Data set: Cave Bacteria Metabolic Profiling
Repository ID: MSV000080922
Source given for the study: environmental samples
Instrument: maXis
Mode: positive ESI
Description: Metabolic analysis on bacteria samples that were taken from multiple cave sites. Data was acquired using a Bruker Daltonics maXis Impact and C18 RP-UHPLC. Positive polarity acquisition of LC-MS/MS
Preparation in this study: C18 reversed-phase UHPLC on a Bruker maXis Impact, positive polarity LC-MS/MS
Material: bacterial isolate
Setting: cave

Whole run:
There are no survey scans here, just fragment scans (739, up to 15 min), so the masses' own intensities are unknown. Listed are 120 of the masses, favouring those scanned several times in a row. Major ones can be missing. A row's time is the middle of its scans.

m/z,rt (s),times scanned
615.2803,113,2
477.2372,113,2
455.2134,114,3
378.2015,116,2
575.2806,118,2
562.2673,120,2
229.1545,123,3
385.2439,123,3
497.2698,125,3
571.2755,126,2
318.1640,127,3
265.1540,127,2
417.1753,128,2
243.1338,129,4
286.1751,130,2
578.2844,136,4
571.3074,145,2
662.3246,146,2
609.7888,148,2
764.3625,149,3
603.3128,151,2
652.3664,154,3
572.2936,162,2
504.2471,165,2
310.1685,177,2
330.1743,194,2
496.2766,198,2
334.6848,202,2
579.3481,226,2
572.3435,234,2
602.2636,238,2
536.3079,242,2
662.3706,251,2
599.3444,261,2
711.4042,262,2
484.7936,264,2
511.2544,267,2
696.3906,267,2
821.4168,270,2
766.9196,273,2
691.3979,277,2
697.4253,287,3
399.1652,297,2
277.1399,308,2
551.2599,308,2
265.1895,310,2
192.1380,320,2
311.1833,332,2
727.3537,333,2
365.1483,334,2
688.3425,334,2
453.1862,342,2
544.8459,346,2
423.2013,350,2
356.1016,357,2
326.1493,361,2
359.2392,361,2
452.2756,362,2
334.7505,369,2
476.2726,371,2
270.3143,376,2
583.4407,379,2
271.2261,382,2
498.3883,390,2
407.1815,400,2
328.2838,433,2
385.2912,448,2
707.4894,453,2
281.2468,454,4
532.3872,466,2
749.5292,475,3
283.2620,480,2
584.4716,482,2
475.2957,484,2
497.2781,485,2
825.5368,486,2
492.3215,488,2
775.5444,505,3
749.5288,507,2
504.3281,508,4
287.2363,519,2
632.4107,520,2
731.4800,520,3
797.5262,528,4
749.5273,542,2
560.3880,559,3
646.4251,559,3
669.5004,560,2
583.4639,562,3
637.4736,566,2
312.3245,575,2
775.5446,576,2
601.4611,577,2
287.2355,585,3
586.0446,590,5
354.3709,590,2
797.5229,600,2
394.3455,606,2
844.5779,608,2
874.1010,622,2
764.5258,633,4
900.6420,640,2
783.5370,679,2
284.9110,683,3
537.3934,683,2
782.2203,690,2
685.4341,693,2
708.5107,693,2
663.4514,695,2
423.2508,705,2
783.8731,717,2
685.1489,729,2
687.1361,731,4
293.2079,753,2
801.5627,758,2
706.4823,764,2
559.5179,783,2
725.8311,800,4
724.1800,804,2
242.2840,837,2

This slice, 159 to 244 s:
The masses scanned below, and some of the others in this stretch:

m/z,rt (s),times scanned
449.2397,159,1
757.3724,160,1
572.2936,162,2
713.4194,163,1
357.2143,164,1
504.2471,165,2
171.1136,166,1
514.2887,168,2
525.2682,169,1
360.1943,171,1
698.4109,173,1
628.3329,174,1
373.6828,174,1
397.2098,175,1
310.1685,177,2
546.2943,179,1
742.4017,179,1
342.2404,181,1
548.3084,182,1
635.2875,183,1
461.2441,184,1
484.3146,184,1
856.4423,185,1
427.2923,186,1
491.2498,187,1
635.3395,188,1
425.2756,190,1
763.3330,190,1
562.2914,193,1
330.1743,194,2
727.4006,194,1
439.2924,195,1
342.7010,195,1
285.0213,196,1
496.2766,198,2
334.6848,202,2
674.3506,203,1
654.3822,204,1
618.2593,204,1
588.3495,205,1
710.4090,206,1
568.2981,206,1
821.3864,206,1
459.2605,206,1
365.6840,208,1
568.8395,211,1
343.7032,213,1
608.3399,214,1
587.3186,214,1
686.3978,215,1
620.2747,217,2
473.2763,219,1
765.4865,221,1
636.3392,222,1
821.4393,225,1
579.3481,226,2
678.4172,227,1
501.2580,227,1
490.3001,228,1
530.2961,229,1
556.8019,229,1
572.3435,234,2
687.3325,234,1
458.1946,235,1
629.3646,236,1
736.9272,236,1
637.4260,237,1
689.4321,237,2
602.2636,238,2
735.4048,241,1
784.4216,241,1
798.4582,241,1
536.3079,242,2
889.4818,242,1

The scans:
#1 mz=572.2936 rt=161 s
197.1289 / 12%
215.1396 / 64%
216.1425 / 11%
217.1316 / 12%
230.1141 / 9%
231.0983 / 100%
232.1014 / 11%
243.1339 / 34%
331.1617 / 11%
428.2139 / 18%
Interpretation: Likely formula C25H41N5O10 ([M+H]+, ion C25H42N5O10+). A better scan would help confirm this. Confidence 0.92.
Assigned peaks:
- 197.1289 C10H17N2O2+
- 215.1396 C10H19N2O3+
- 230.1141 C9H16N3O4+
- 231.0983 C9H15N2O5+
- 243.1339 C11H19N2O4+

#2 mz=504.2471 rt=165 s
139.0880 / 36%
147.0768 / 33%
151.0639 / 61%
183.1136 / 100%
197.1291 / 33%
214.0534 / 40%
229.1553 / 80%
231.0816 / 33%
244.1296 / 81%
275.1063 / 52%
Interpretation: Unassigned.

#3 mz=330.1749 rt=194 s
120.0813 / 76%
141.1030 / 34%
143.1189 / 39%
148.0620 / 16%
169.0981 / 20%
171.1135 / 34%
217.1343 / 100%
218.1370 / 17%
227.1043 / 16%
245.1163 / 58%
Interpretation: Fragments with one fitting formula: 120.0813 C8H10N+. Commonly read as 120.0813 (phenylalanine immonium), though other structures fit.

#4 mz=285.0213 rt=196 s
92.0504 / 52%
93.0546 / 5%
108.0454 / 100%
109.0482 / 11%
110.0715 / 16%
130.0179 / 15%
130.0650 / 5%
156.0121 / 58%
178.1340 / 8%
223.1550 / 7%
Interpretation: [M+H]+ of C10H9ClN4O2S. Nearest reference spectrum Sulfachloropyridazine, c1(Cl)ccc(NS(=O)(=O)c2ccc(N)cc2)nn1; the fit is partial, so an isomer is as likely. Class: Benzenoids > Benzene and substituted derivatives.
Assigned peaks:
- 92.0504 C6H6N+ (loss of C4H4ClN3O2S)
- 108.0454 C6H6NO+ (loss of C4H4ClN3OS)
- 130.0179 C4H5ClN3+ (loss of C6H5NO2S)
- 156.0121 C6H6NO2S+ (loss of C4H4ClN3)

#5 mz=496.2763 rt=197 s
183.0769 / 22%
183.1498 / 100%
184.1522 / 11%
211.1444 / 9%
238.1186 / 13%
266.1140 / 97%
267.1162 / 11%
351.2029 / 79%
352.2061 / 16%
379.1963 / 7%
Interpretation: Likely formula C23H37N5O7 ([M+H]+, ion C23H38N5O7+). Confidence 0.99. Likely class: Polypeptides.
Candidates for C23H37N5O7 [M+H]+, with the chance of each:
- 0.15 CCC(C)C(NC(=O)C1CCCN1C(=O)CNC(=O)C1CCC(=O)N1)C(=O)NC(C(=O)O)C(C)C (in silico)
- 0.04 CC(C)CC(NC(=O)C1CCCN1C(=O)CNC(=O)C1CCC(=O)N1)C(=O)NC(C(=O)O)C(C)C (in silico)
- 0.81 none of these
Assigned peaks:
- 183.0769 C8H11N2O3+
- 183.1498 C10H19N2O+
- 211.1444 C11H19N2O2+
- 238.1186 C11H16N3O3+
- 266.1140 C12H16N3O4+
- 379.1963 C18H27N4O5+ (loss of C5H11NO2)

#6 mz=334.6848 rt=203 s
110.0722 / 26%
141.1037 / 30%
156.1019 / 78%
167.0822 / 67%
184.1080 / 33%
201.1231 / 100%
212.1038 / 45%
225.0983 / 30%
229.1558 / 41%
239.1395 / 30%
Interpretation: No confident match or formula.

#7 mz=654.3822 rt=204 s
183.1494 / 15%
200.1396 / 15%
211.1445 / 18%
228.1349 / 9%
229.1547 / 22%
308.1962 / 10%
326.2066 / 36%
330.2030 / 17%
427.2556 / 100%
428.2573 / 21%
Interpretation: Tentatively CCC(C)C(NC(=O)C(N)CC(N)=O)C(=O)N1CCCC1C(=O)N1CCCC1C(=O)NC(CC(C)C)C(=O)NC(C(=O)O)C(C)O or a related isomer (C30H51N7O9, [M+H]+). Confidence 0.52. Likely class: Polypeptides. A better scan would help confirm this.
Candidates for C30H51N7O9 [M+H]+, with the chance of each:
- 0.30 CCC(C)C(NC(=O)C(N)CC(N)=O)C(=O)N1CCCC1C(=O)N1CCCC1C(=O)NC(CC(C)C)C(=O)NC(C(=O)O)C(C)O
- 0.05 CC(C)CC(NC(=O)C1CCCN1C(=O)C1CCCN1C(=O)C(CC(C)C)NC(=O)C(N)CC(N)=O)C(=O)NC(C(=O)O)C(C)O
- 0.65 none of these
Assigned peaks:
- 183.1494 C10H19N2O+
- 200.1396 C9H18N3O2+
- 211.1445 C11H19N2O2+
- 228.1349 C10H18N3O3+
- 229.1547 C11H21N2O3+

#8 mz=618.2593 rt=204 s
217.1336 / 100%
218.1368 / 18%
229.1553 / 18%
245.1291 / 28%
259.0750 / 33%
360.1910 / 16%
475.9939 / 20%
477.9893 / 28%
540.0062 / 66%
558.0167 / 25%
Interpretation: Likely formula C29H39N5O8S ([M+H]+, ion C29H40N5O8S+). Confidence 0.99. Likely class: Polypeptides.
Candidates for C29H39N5O8S [M+H]+, with the chance of each:
- 0.20 CS(=O)CCC(NC(=O)C1CCC(=O)N1)C(=O)N1CCCC1C(=O)NC(Cc1ccccc1)C(=O)N1CCCC1C(=O)O (in silico)
- 0.80 none of these
Assigned peaks:
- 217.1336 C13H17N2O+
- 229.1553 C11H21N2O3+

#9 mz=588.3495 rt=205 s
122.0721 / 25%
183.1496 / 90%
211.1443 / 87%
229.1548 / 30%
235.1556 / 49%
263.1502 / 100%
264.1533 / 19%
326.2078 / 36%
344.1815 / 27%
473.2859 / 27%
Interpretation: Best ion formula, uncertain: C29H46N7O6+. A better scan would help confirm this. Confidence 0.68.
Assigned peaks:
- 122.0721 C6H8N3+
- 183.1496 C10H19N2O+
- 211.1443 C11H19N2O2+
- 229.1548 C11H21N2O3+

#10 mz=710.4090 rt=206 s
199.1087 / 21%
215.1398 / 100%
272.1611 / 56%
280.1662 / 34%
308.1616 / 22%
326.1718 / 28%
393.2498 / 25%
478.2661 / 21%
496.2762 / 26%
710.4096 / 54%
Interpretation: Tentatively CC(C)CC(NC(=O)C(NC(=O)C1CCCN1C(=O)C(N)CCC(=O)O)C(C)C)C(=O)NCC(=O)N1CCCC1C(=O)NC(C(=O)O)C(C)C or a related isomer (C33H55N7O10, [M+H]+). Confidence 0.66. Likely class: Polypeptides.
Assigned peaks:
- 199.1087 C9H15N2O3+
- 215.1398 C10H19N2O3+
- 280.1662 C14H22N3O3+
- 710.4096 C33H56N7O10+ (precursor)

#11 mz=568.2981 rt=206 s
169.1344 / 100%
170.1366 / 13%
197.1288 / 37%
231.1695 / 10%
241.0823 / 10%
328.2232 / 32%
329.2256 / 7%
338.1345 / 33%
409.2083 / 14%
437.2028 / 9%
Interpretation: Likely formula C26H41N5O9 ([M+H]+, ion C26H42N5O9+). Confidence 0.80. Likely class: Polypeptides.
Assigned peaks:
- 169.1344 C9H17N2O+
- 197.1288 C10H17N2O2+
- 231.1695 C11H23N2O3+
- 241.0823 C10H13N2O5+

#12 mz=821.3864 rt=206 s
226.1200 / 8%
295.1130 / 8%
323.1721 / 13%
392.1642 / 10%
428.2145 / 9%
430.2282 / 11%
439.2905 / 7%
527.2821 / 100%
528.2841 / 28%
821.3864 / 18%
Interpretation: Likely formula C37H56N8O11S ([M+H]+, ion C37H57N8O11S+). Confidence 0.75.
Candidates for C37H56N8O11S [M+H]+, with the chance of each:
- 0.14 CC(C)C(NC(=O)C(CO)NC(=O)C(CCC(N)=O)NC(=O)C1CCCN1C(=O)C1CCCN1C(=O)C(Cc1ccccc1)NC(=O)C(N)CCS(C)=O)C(=O)O (in silico)
- 0.86 none of these

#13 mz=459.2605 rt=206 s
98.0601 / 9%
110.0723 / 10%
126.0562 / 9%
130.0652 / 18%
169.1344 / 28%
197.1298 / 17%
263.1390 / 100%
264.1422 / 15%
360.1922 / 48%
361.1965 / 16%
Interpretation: Likely formula C24H34N4O5 ([M+H]+, ion C24H35N4O5+). Confidence 0.95. Likely class: Polypeptides.
Candidates for C24H34N4O5 [M+H]+, with the chance of each:
- 0.23 CC(C)C(N)C(=O)N1CCCC1C(=O)N1CCCC1C(=O)NC(Cc1ccccc1)C(=O)O (in silico)
- 0.77 none of these
Assigned peaks:
- 98.0601 C5H8NO+
- 110.0723 C5H8N3+
- 126.0562 C6H8NO2+
- 130.0652 C9H8N+
- 169.1344 C9H17N2O+
- 197.1298 C10H17N2O2+
- 263.1390 C14H19N2O3+ (loss of C10H16N2O2)
- 360.1922 C19H26N3O4+ (loss of C5H9NO)

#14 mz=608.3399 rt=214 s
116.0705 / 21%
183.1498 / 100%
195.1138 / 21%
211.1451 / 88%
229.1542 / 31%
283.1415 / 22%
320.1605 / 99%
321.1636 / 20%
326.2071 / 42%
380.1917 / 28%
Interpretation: Likely formula C28H45N7O8 ([M+H]+, ion C28H46N7O8+). Confidence 0.86.
Assigned peaks:
- 116.0705 C5H10NO2+
- 183.1498 C10H19N2O+
- 195.1138 C10H15N2O2+
- 211.1451 C11H19N2O2+
- 229.1542 C11H21N2O3+

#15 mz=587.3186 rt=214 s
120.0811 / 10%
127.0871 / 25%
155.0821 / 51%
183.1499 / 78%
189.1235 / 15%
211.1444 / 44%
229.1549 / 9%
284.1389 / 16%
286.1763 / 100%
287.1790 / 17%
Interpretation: Likely formula C29H42N6O7 ([M+H]+, ion C29H43N6O7+). Confidence 0.98. Likely class: Polypeptides.
Candidates for C29H42N6O7 [M+H]+, with the chance of each:
- 0.13 CC(C)CC(NC(=O)C1CCCN1C(=O)C(Cc1ccccc1)NC(=O)C1CCCN1C(=O)CN)C(=O)NCC(=O)O (in silico)
- 0.06 CCC(C)C(NC(=O)C1CCCN1C(=O)C(Cc1ccccc1)NC(=O)C1CCCN1C(=O)CN)C(=O)NCC(=O)O (in silico)
- 0.81 none of these
Assigned peaks:
- 120.0811 C8H10N+
- 127.0871 C6H11N2O+
- 155.0821 C7H11N2O2+
- 183.1499 C10H19N2O+
- 189.1235 C8H17N2O3+
- 211.1444 C11H19N2O2+
- 229.1549 C11H21N2O3+
- 286.1763 C13H24N3O4+

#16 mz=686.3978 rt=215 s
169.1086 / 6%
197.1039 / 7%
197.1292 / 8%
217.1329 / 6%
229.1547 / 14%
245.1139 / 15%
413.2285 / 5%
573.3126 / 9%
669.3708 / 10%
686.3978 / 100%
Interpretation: Tentatively CCC(C)C(NC(=O)C1CCCN1C(=O)C(Cc1ccccc1)NC(=O)C1CCCN1C(=O)CNC(=O)C(N)CCCNC(=N)N)C(=O)O or a related isomer (C33H51N9O7, [M+H]+). Confidence 0.51. Likely class: Polypeptides.
Candidates for C33H51N9O7 [M+H]+, with the chance of each:
- 0.36 CCC(C)C(NC(=O)C1CCCN1C(=O)C(Cc1ccccc1)NC(=O)C1CCCN1C(=O)CNC(=O)C(N)CCCNC(=N)N)C(=O)O
- 0.64 none of these
Assigned peaks:
- 169.1086 C7H13N4O+
- 197.1292 C10H17N2O2+
- 217.1329 C13H17N2O+
- 669.3708 C33H49N8O7+ (loss of NH3)
- 686.3978 C33H52N9O7+ (precursor)

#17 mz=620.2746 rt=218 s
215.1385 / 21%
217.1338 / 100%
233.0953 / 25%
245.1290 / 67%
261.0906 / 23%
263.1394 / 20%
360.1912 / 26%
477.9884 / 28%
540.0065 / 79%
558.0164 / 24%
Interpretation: Likely formula C29H41N5O8S ([M+H]+, ion C29H42N5O8S+). Confidence 0.99. Likely class: Polypeptides.
Candidates for C29H41N5O8S [M+H]+, with the chance of each:
- 0.13 CSCCC(NC(=O)C(N)CCC(=O)O)C(=O)N1CCCC1C(=O)NC(Cc1ccccc1)C(=O)N1CCCC1C(=O)O (in silico)
- 0.87 none of these
Assigned peaks:
- 215.1385 C10H19N2O3+
- 217.1338 C13H17N2O+
- 245.1290 C14H17N2O2+
- 263.1394 C14H19N2O3+

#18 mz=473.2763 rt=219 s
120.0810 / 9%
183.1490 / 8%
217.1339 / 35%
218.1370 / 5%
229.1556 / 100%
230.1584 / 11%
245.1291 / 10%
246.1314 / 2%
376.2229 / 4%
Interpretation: Likely formula C25H36N4O5 ([M+H]+, ion C25H37N4O5+). Confidence 1.00. Likely class: Polypeptides.
Candidates for C25H36N4O5 [M+H]+, with the chance of each:
- 0.19 CCC(C)C(NC(=O)C1CCCN1C(=O)C(Cc1ccccc1)NC(=O)C1CCCN1)C(=O)O (in silico)
- 0.03 CC(C)CC(NC(=O)C1CCCN1C(=O)C(Cc1ccccc1)NC(=O)C1CCCN1)C(=O)O (in silico)
- 0.78 none of these
Assigned peaks:
- 120.0810 C8H10N+
- 183.1490 C10H19N2O+
- 217.1339 C13H17N2O+
- 229.1556 C11H21N2O3+
- 245.1291 C14H17N2O2+
- 376.2229 C20H30N3O4+ (loss of C5H7NO)

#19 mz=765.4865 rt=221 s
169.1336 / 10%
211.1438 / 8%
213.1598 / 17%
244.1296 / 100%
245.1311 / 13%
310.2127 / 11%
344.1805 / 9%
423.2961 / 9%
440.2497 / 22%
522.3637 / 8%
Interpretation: Likely formula C37H64N8O9 ([M+H]+, ion C37H65N8O9+). Confidence 0.74.
Assigned peaks:
- 169.1336 C9H17N2O+
- 310.2127 C16H28N3O3+

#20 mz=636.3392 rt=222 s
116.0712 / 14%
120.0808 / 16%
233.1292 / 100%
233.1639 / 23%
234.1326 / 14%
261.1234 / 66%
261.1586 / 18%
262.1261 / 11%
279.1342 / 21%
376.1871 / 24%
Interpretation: Likely formula C34H45N5O7 ([M+H]+, ion C34H46N5O7+). Confidence 0.99.
Candidates for C34H45N5O7 [M+H]+, with the chance of each:
- 0.07 CCC(C)C(NC(=O)C(N)Cc1ccccc1)C(=O)N1CCCC1C(=O)NC(Cc1ccc(O)cc1)C(=O)N1CCCC1C(=O)O (in silico)
- 0.05 CC(C)CC(NC(=O)C(N)Cc1ccccc1)C(=O)N1CCCC1C(=O)NC(Cc1ccc(O)cc1)C(=O)N1CCCC1C(=O)O (in silico)
- 0.88 none of these
Assigned peaks:
- 116.0712 C5H10NO2+
- 120.0808 C8H10N+
- 233.1292 C13H17N2O2+
- 233.1639 C14H21N2O+
- 261.1234 C14H17N2O3+
- 279.1342 C14H19N2O4+

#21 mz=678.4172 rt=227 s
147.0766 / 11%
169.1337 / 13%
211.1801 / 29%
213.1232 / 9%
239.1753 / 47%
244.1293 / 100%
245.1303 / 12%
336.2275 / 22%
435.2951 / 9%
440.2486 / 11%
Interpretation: Best ion formula, uncertain: C33H56N7O8+. Confidence 0.56.
Assigned peaks:
- 147.0766 C5H11N2O3+
- 169.1337 C9H17N2O+
- 211.1801 C12H23N2O+
- 213.1232 C10H17N2O3+
- 239.1753 C13H23N2O2+

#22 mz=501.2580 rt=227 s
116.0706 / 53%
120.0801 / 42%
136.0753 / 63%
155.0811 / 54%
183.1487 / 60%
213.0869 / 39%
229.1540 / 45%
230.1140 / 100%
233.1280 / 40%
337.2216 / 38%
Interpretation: Fragments with one fitting formula: 116.0706 C5H10NO2+.

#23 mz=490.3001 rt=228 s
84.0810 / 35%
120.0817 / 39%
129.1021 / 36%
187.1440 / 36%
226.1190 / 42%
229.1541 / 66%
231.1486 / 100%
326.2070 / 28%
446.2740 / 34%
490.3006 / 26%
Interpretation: Best ion formula, uncertain: C25H40N5O5+. This ion alone may not settle the call. Confidence 0.55.
Assigned peaks:
- 84.0810 C5H10N+
- 120.0817 C8H10N+
- 129.1021 C6H13N2O+
- 187.1440 C9H19N2O2+
- 226.1190 C10H16N3O3+
- 229.1541 C11H21N2O3+
- 231.1486 C14H19N2O+
- 326.2070 C16H28N3O4+ (loss of C9H12N2O)
- 446.2740 C23H36N5O4+ (loss of C2H4O)
- 490.3006 C25H40N5O5+ (precursor)

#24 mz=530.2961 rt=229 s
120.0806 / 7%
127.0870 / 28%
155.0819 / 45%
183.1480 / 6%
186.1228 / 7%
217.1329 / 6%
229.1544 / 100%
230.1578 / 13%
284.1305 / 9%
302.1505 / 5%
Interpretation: Tentatively CCC(C)C(NC(=O)C1CCCN1C(=O)C(Cc1ccccc1)NC(=O)C1CCCN1C(=O)CN)C(=O)O or a related isomer (C27H39N5O6, [M+H]+). Confidence 0.51. Likely class: Polypeptides.
Candidates for C27H39N5O6 [M+H]+, with the chance of each:
- 0.29 CCC(C)C(NC(=O)C1CCCN1C(=O)C(Cc1ccccc1)NC(=O)C1CCCN1C(=O)CN)C(=O)O
- 0.17 CC(C)CC(NC(=O)C1CCCN1C(=O)C(Cc1ccccc1)NC(=O)C1CCCN1C(=O)CN)C(=O)O
- 0.54 none of these
Assigned peaks:
- 120.0806 C8H10N+
- 127.0870 C6H11N2O+
- 155.0819 C7H11N2O2+
- 186.1228 C8H16N3O2+
- 217.1329 C13H17N2O+
- 229.1544 C11H21N2O3+
- 284.1305 C17H18NO3+
- 302.1505 C16H20N3O3+

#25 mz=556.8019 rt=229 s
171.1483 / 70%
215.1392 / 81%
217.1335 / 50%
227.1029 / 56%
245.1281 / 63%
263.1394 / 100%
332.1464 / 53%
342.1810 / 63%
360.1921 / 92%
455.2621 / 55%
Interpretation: No annotation.

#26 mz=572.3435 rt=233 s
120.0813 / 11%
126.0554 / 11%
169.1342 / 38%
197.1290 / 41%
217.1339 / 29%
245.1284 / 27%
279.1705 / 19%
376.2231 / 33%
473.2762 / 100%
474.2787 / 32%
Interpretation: Tentatively CC(C)CC(NC(=O)C(Cc1ccccc1)NC(=O)C1CCCN1C(=O)C1CCCN1C(=O)C(N)C(C)C)C(=O)O or a related isomer (C30H45N5O6, [M+H]+). Confidence 0.55. Likely class: Polypeptides.
Assigned peaks:
- 120.0813 C8H10N+
- 126.0554 C6H8NO2+
- 169.1342 C9H17N2O+
- 197.1290 C10H17N2O2+
- 217.1339 C13H17N2O+
- 245.1284 C14H17N2O2+
- 279.1705 C15H23N2O3+
- 473.2762 C25H37N4O5+ (loss of C5H9NO)

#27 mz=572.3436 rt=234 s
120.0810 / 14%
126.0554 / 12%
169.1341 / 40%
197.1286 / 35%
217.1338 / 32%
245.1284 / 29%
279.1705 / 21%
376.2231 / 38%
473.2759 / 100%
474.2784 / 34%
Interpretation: Tentatively CC(C)CC(NC(=O)C(Cc1ccccc1)NC(=O)C1CCCN1C(=O)C1CCCN1C(=O)C(N)C(C)C)C(=O)O or a related isomer (C30H45N5O6, [M+H]+). Confidence 0.55. Likely class: Polypeptides.
Assigned peaks:
- 120.0810 C8H10N+
- 126.0554 C6H8NO2+
- 169.1341 C9H17N2O+
- 197.1286 C10H17N2O2+
- 217.1338 C13H17N2O+
- 245.1284 C14H17N2O2+
- 279.1705 C15H23N2O3+
- 473.2759 C25H37N4O5+ (loss of C5H9NO)

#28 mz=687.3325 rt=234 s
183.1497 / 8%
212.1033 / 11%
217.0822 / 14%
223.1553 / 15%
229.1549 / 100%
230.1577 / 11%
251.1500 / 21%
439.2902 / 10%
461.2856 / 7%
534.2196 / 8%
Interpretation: No confident match or formula.

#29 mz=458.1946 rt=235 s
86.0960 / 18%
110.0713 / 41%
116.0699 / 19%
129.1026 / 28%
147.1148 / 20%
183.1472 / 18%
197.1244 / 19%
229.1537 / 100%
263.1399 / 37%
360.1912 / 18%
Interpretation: Fragments with one fitting formula: 116.0699 C5H10NO2+, 86.0960 C5H12N+. Commonly read as 86.0960 (leucine or isoleucine immonium), though other structures fit.

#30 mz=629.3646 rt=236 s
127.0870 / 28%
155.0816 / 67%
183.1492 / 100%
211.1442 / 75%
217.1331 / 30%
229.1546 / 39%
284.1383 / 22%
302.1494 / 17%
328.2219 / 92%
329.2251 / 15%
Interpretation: Tentatively CCC(C)C(NC(=O)C1CCCN1C(=O)C(Cc1ccccc1)NC(=O)C1CCCN1C(=O)CN)C(=O)NC(C(=O)O)C(C)C or a related isomer (C32H48N6O7, [M+H]+). Confidence 0.52. Likely class: Polypeptides.
Candidates for C32H48N6O7 [M+H]+, with the chance of each:
- 0.42 CCC(C)C(NC(=O)C1CCCN1C(=O)C(Cc1ccccc1)NC(=O)C1CCCN1C(=O)CN)C(=O)NC(C(=O)O)C(C)C
- 0.07 CC(C)CC(NC(=O)C1CCCN1C(=O)C(Cc1ccccc1)NC(=O)C1CCCN1C(=O)CN)C(=O)NC(C(=O)O)C(C)C (in silico)
- 0.51 none of these
Assigned peaks:
- 127.0870 C6H11N2O+
- 155.0816 C7H11N2O2+
- 183.1492 C10H19N2O+
- 211.1442 C11H19N2O2+
- 217.1331 C13H17N2O+
- 229.1546 C11H21N2O3+

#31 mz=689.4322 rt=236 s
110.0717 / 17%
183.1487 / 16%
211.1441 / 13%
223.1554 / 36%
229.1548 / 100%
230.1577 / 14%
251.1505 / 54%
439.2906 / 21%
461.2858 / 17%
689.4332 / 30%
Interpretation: Likely formula C34H56N8O7 ([M+H]+, ion C34H57N8O7+). Confidence 0.96.
Candidates for C34H56N8O7 [M+H]+, with the chance of each:
- 0.28 CC(C)CC(NC(=O)C1CCCN1C(=O)C(CC(C)C)NC(=O)C1CCCN1C(=O)C(CC(C)C)NC(=O)C(N)Cc1cnc[nH]1)C(=O)O
- 0.72 none of these
Assigned peaks:
- 110.0717 C5H8N3+
- 183.1487 C10H19N2O+
- 689.4332 C34H57N8O7+ (precursor)

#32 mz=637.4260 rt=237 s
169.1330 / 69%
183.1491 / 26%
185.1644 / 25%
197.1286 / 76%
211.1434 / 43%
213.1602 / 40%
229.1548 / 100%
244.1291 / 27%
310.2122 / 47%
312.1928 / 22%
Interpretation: Likely formula C32H56N6O7 ([M+H]+, ion C32H57N6O7+). Confidence 0.82.
Assigned peaks:
- 169.1330 C9H17N2O+
- 183.1491 C10H19N2O+
- 185.1644 C10H21N2O+
- 197.1286 C10H17N2O2+
- 211.1434 C11H19N2O2+
- 213.1602 C11H21N2O2+
- 229.1548 C11H21N2O3+
- 244.1291 C10H18N3O4+

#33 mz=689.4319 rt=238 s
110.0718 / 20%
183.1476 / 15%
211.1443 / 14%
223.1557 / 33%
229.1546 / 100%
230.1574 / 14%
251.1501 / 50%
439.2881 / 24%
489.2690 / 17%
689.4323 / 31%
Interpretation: Likely formula C34H56N8O7 ([M+H]+, ion C34H57N8O7+). Confidence 0.94.
Candidates for C34H56N8O7 [M+H]+, with the chance of each:
- 0.28 CC(C)CC(NC(=O)C1CCCN1C(=O)C(CC(C)C)NC(=O)C1CCCN1C(=O)C(CC(C)C)NC(=O)C(N)Cc1cnc[nH]1)C(=O)O
- 0.72 none of these
Assigned peaks:
- 110.0718 C5H8N3+
- 211.1443 C11H19N2O2+
- 689.4323 C34H57N8O7+ (precursor)

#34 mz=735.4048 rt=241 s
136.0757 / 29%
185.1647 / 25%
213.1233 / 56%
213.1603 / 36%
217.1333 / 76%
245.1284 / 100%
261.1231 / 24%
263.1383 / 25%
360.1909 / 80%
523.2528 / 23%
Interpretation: Tentatively CC(C)CC(N)C(=O)NC(C(=O)NC(Cc1ccc(O)cc1)C(=O)N1CCCC1C(=O)NC(Cc1ccccc1)C(=O)N1CCCC1C(=O)O)C(C)C or a related isomer (C39H54N6O8, [M+H]+). Confidence 0.52. Likely class: Polypeptides.
Candidates for C39H54N6O8 [M+H]+, with the chance of each:
- 0.38 CC(C)CC(N)C(=O)NC(C(=O)NC(Cc1ccc(O)cc1)C(=O)N1CCCC1C(=O)NC(Cc1ccccc1)C(=O)N1CCCC1C(=O)O)C(C)C
- 0.03 CCC(C)C(NC(=O)C(N)C(C)C)C(=O)NC(Cc1ccc(O)cc1)C(=O)N1CCCC1C(=O)NC(Cc1ccccc1)C(=O)N1CCCC1C(=O)O (in silico)
- 0.59 none of these
Assigned peaks:
- 136.0757 C8H10NO+
- 185.1647 C10H21N2O+
- 213.1233 C10H17N2O3+
- 213.1603 C11H21N2O2+
- 217.1333 C13H17N2O+
- 245.1284 C14H17N2O2+
- 261.1231 C14H17N2O3+

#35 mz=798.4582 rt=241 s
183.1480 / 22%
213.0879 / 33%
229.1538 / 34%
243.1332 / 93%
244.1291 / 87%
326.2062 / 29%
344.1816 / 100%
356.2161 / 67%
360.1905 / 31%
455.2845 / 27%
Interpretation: Likely formula C37H63N7O12 ([M+H]+, ion C37H64N7O12+). Confidence 0.86.
Assigned peaks:
- 229.1538 C11H21N2O3+

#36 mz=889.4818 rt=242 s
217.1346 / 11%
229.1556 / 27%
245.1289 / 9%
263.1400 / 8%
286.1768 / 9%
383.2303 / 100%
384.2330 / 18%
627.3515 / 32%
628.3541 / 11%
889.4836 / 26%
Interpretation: Tentatively CCC(C)C(NC(=O)C1CCCN1C(=O)CNC(=O)C1CCCN1C(=O)C(Cc1ccccc1)NC(=O)C1CCCN1C(=O)C(Cc1ccc(O)cc1)NC(=O)C(N)C(C)C)C(=O)O or a related isomer (C46H64N8O10, [M+H]+). Confidence 0.51. Likely class: Carboxylic acids and derivatives.
Candidates for C46H64N8O10 [M+H]+, with the chance of each:
- 0.38 CCC(C)C(NC(=O)C1CCCN1C(=O)CNC(=O)C1CCCN1C(=O)C(Cc1ccccc1)NC(=O)C1CCCN1C(=O)C(Cc1ccc(O)cc1)NC(=O)C(N)C(C)C)C(=O)O
- 0.62 none of these
Assigned peaks:
- 217.1346 C13H17N2O+
- 229.1556 C11H21N2O3+
- 263.1400 C14H19N2O3+
- 889.4836 C46H65N8O10+ (precursor)

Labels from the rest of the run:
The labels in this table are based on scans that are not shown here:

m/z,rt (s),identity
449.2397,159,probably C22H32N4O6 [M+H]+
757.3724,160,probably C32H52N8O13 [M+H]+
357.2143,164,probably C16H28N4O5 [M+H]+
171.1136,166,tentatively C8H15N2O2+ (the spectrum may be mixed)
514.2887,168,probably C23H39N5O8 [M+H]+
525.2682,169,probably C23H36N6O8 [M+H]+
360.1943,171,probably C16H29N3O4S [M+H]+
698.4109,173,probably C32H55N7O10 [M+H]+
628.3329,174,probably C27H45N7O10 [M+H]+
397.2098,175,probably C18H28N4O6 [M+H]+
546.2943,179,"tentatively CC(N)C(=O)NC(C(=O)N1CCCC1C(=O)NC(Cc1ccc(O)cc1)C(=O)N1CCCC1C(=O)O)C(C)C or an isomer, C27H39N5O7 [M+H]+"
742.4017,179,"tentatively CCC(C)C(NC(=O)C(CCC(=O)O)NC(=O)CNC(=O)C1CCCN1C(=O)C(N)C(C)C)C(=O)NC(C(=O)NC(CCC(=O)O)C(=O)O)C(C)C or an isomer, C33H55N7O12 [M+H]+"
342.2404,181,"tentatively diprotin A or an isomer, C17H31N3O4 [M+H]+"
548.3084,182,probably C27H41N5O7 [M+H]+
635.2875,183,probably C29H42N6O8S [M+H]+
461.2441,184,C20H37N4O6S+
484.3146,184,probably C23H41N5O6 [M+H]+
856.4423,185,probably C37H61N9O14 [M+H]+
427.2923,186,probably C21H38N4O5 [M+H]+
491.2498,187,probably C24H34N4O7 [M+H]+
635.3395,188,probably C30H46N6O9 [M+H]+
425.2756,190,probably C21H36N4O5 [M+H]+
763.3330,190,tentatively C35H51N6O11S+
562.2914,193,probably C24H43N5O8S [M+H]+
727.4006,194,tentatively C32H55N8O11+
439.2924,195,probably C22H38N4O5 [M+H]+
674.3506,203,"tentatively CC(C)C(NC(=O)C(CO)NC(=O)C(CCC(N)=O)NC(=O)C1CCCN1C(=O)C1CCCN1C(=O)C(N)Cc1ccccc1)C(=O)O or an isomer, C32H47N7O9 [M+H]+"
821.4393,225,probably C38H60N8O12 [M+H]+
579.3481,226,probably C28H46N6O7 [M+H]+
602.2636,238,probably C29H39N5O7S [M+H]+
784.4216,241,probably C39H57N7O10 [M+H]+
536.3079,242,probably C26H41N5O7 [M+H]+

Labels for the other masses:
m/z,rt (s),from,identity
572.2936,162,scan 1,probably C25H41N5O10 [M+H]+
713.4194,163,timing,probably [2M+H]+ of the molecule that gives 357.2143 (C16H28N4O5)
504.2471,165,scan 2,unknown
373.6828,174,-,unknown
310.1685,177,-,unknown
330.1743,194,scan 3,unknown
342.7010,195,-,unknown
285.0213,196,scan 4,"tentatively Sulfachloropyridazine or an isomer, C10H9ClN4O2S [M+H]+, often an added standard"
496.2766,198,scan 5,probably C23H37N5O7 [M+H]+
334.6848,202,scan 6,unknown
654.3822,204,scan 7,"tentatively CCC(C)C(NC(=O)C(N)CC(N)=O)C(=O)N1CCCC1C(=O)N1CCCC1C(=O)NC(CC(C)C)C(=O)NC(C(=O)O)C(C)O or an isomer, C30H51N7O9 [M+H]+"
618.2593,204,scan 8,probably C29H39N5O8S [M+H]+
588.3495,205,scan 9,tentatively C29H46N7O6+
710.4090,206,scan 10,"tentatively CC(C)CC(NC(=O)C(NC(=O)C1CCCN1C(=O)C(N)CCC(=O)O)C(C)C)C(=O)NCC(=O)N1CCCC1C(=O)NC(C(=O)O)C(C)C or an isomer, C33H55N7O10 [M+H]+"
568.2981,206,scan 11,probably C26H41N5O9 [M+H]+
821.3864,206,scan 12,probably C37H56N8O11S [M+H]+
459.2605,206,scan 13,probably C24H34N4O5 [M+H]+
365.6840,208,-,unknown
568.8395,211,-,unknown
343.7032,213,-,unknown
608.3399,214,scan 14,probably C28H45N7O8 [M+H]+
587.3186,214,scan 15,probably C29H42N6O7 [M+H]+
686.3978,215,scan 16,"tentatively CCC(C)C(NC(=O)C1CCCN1C(=O)C(Cc1ccccc1)NC(=O)C1CCCN1C(=O)CNC(=O)C(N)CCCNC(=N)N)C(=O)O or an isomer, C33H51N9O7 [M+H]+"
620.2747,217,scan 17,probably C29H41N5O8S [M+H]+
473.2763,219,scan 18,probably C25H36N4O5 [M+H]+
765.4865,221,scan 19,probably C37H64N8O9 [M+H]+
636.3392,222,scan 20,probably C34H45N5O7 [M+H]+
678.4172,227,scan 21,tentatively C33H56N7O8+
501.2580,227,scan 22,unknown
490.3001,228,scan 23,tentatively C25H40N5O5+
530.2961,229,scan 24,"tentatively CCC(C)C(NC(=O)C1CCCN1C(=O)C(Cc1ccccc1)NC(=O)C1CCCN1C(=O)CN)C(=O)O or an isomer, C27H39N5O6 [M+H]+"
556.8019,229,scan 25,unknown
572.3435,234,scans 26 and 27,"tentatively CC(C)CC(NC(=O)C(Cc1ccccc1)NC(=O)C1CCCN1C(=O)C1CCCN1C(=O)C(N)C(C)C)C(=O)O or an isomer, C30H45N5O6 [M+H]+"
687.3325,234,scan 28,unknown
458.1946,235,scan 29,unknown
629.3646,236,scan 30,"tentatively CCC(C)C(NC(=O)C1CCCN1C(=O)C(Cc1ccccc1)NC(=O)C1CCCN1C(=O)CN)C(=O)NC(C(=O)O)C(C)C or an isomer, C32H48N6O7 [M+H]+"
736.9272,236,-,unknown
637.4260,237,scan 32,probably C32H56N6O7 [M+H]+
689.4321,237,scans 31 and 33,probably C34H56N8O7 [M+H]+
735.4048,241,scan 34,"tentatively CC(C)CC(N)C(=O)NC(C(=O)NC(Cc1ccc(O)cc1)C(=O)N1CCCC1C(=O)NC(Cc1ccccc1)C(=O)N1CCCC1C(=O)O)C(C)C or an isomer, C39H54N6O8 [M+H]+"
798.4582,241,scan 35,probably C37H63N7O12 [M+H]+
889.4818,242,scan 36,"tentatively CCC(C)C(NC(=O)C1CCCN1C(=O)CNC(=O)C1CCCN1C(=O)C(Cc1ccccc1)NC(=O)C1CCCN1C(=O)C(Cc1ccc(O)cc1)NC(=O)C(N)C(C)C)C(=O)O or an isomer, C46H64N8O10 [M+H]+"

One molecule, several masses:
- At 164 s, 2 masses probably come from one molecule, C16H28N4O5: 357.2143 [M+H]+ and 713.4194 [2M+H]+.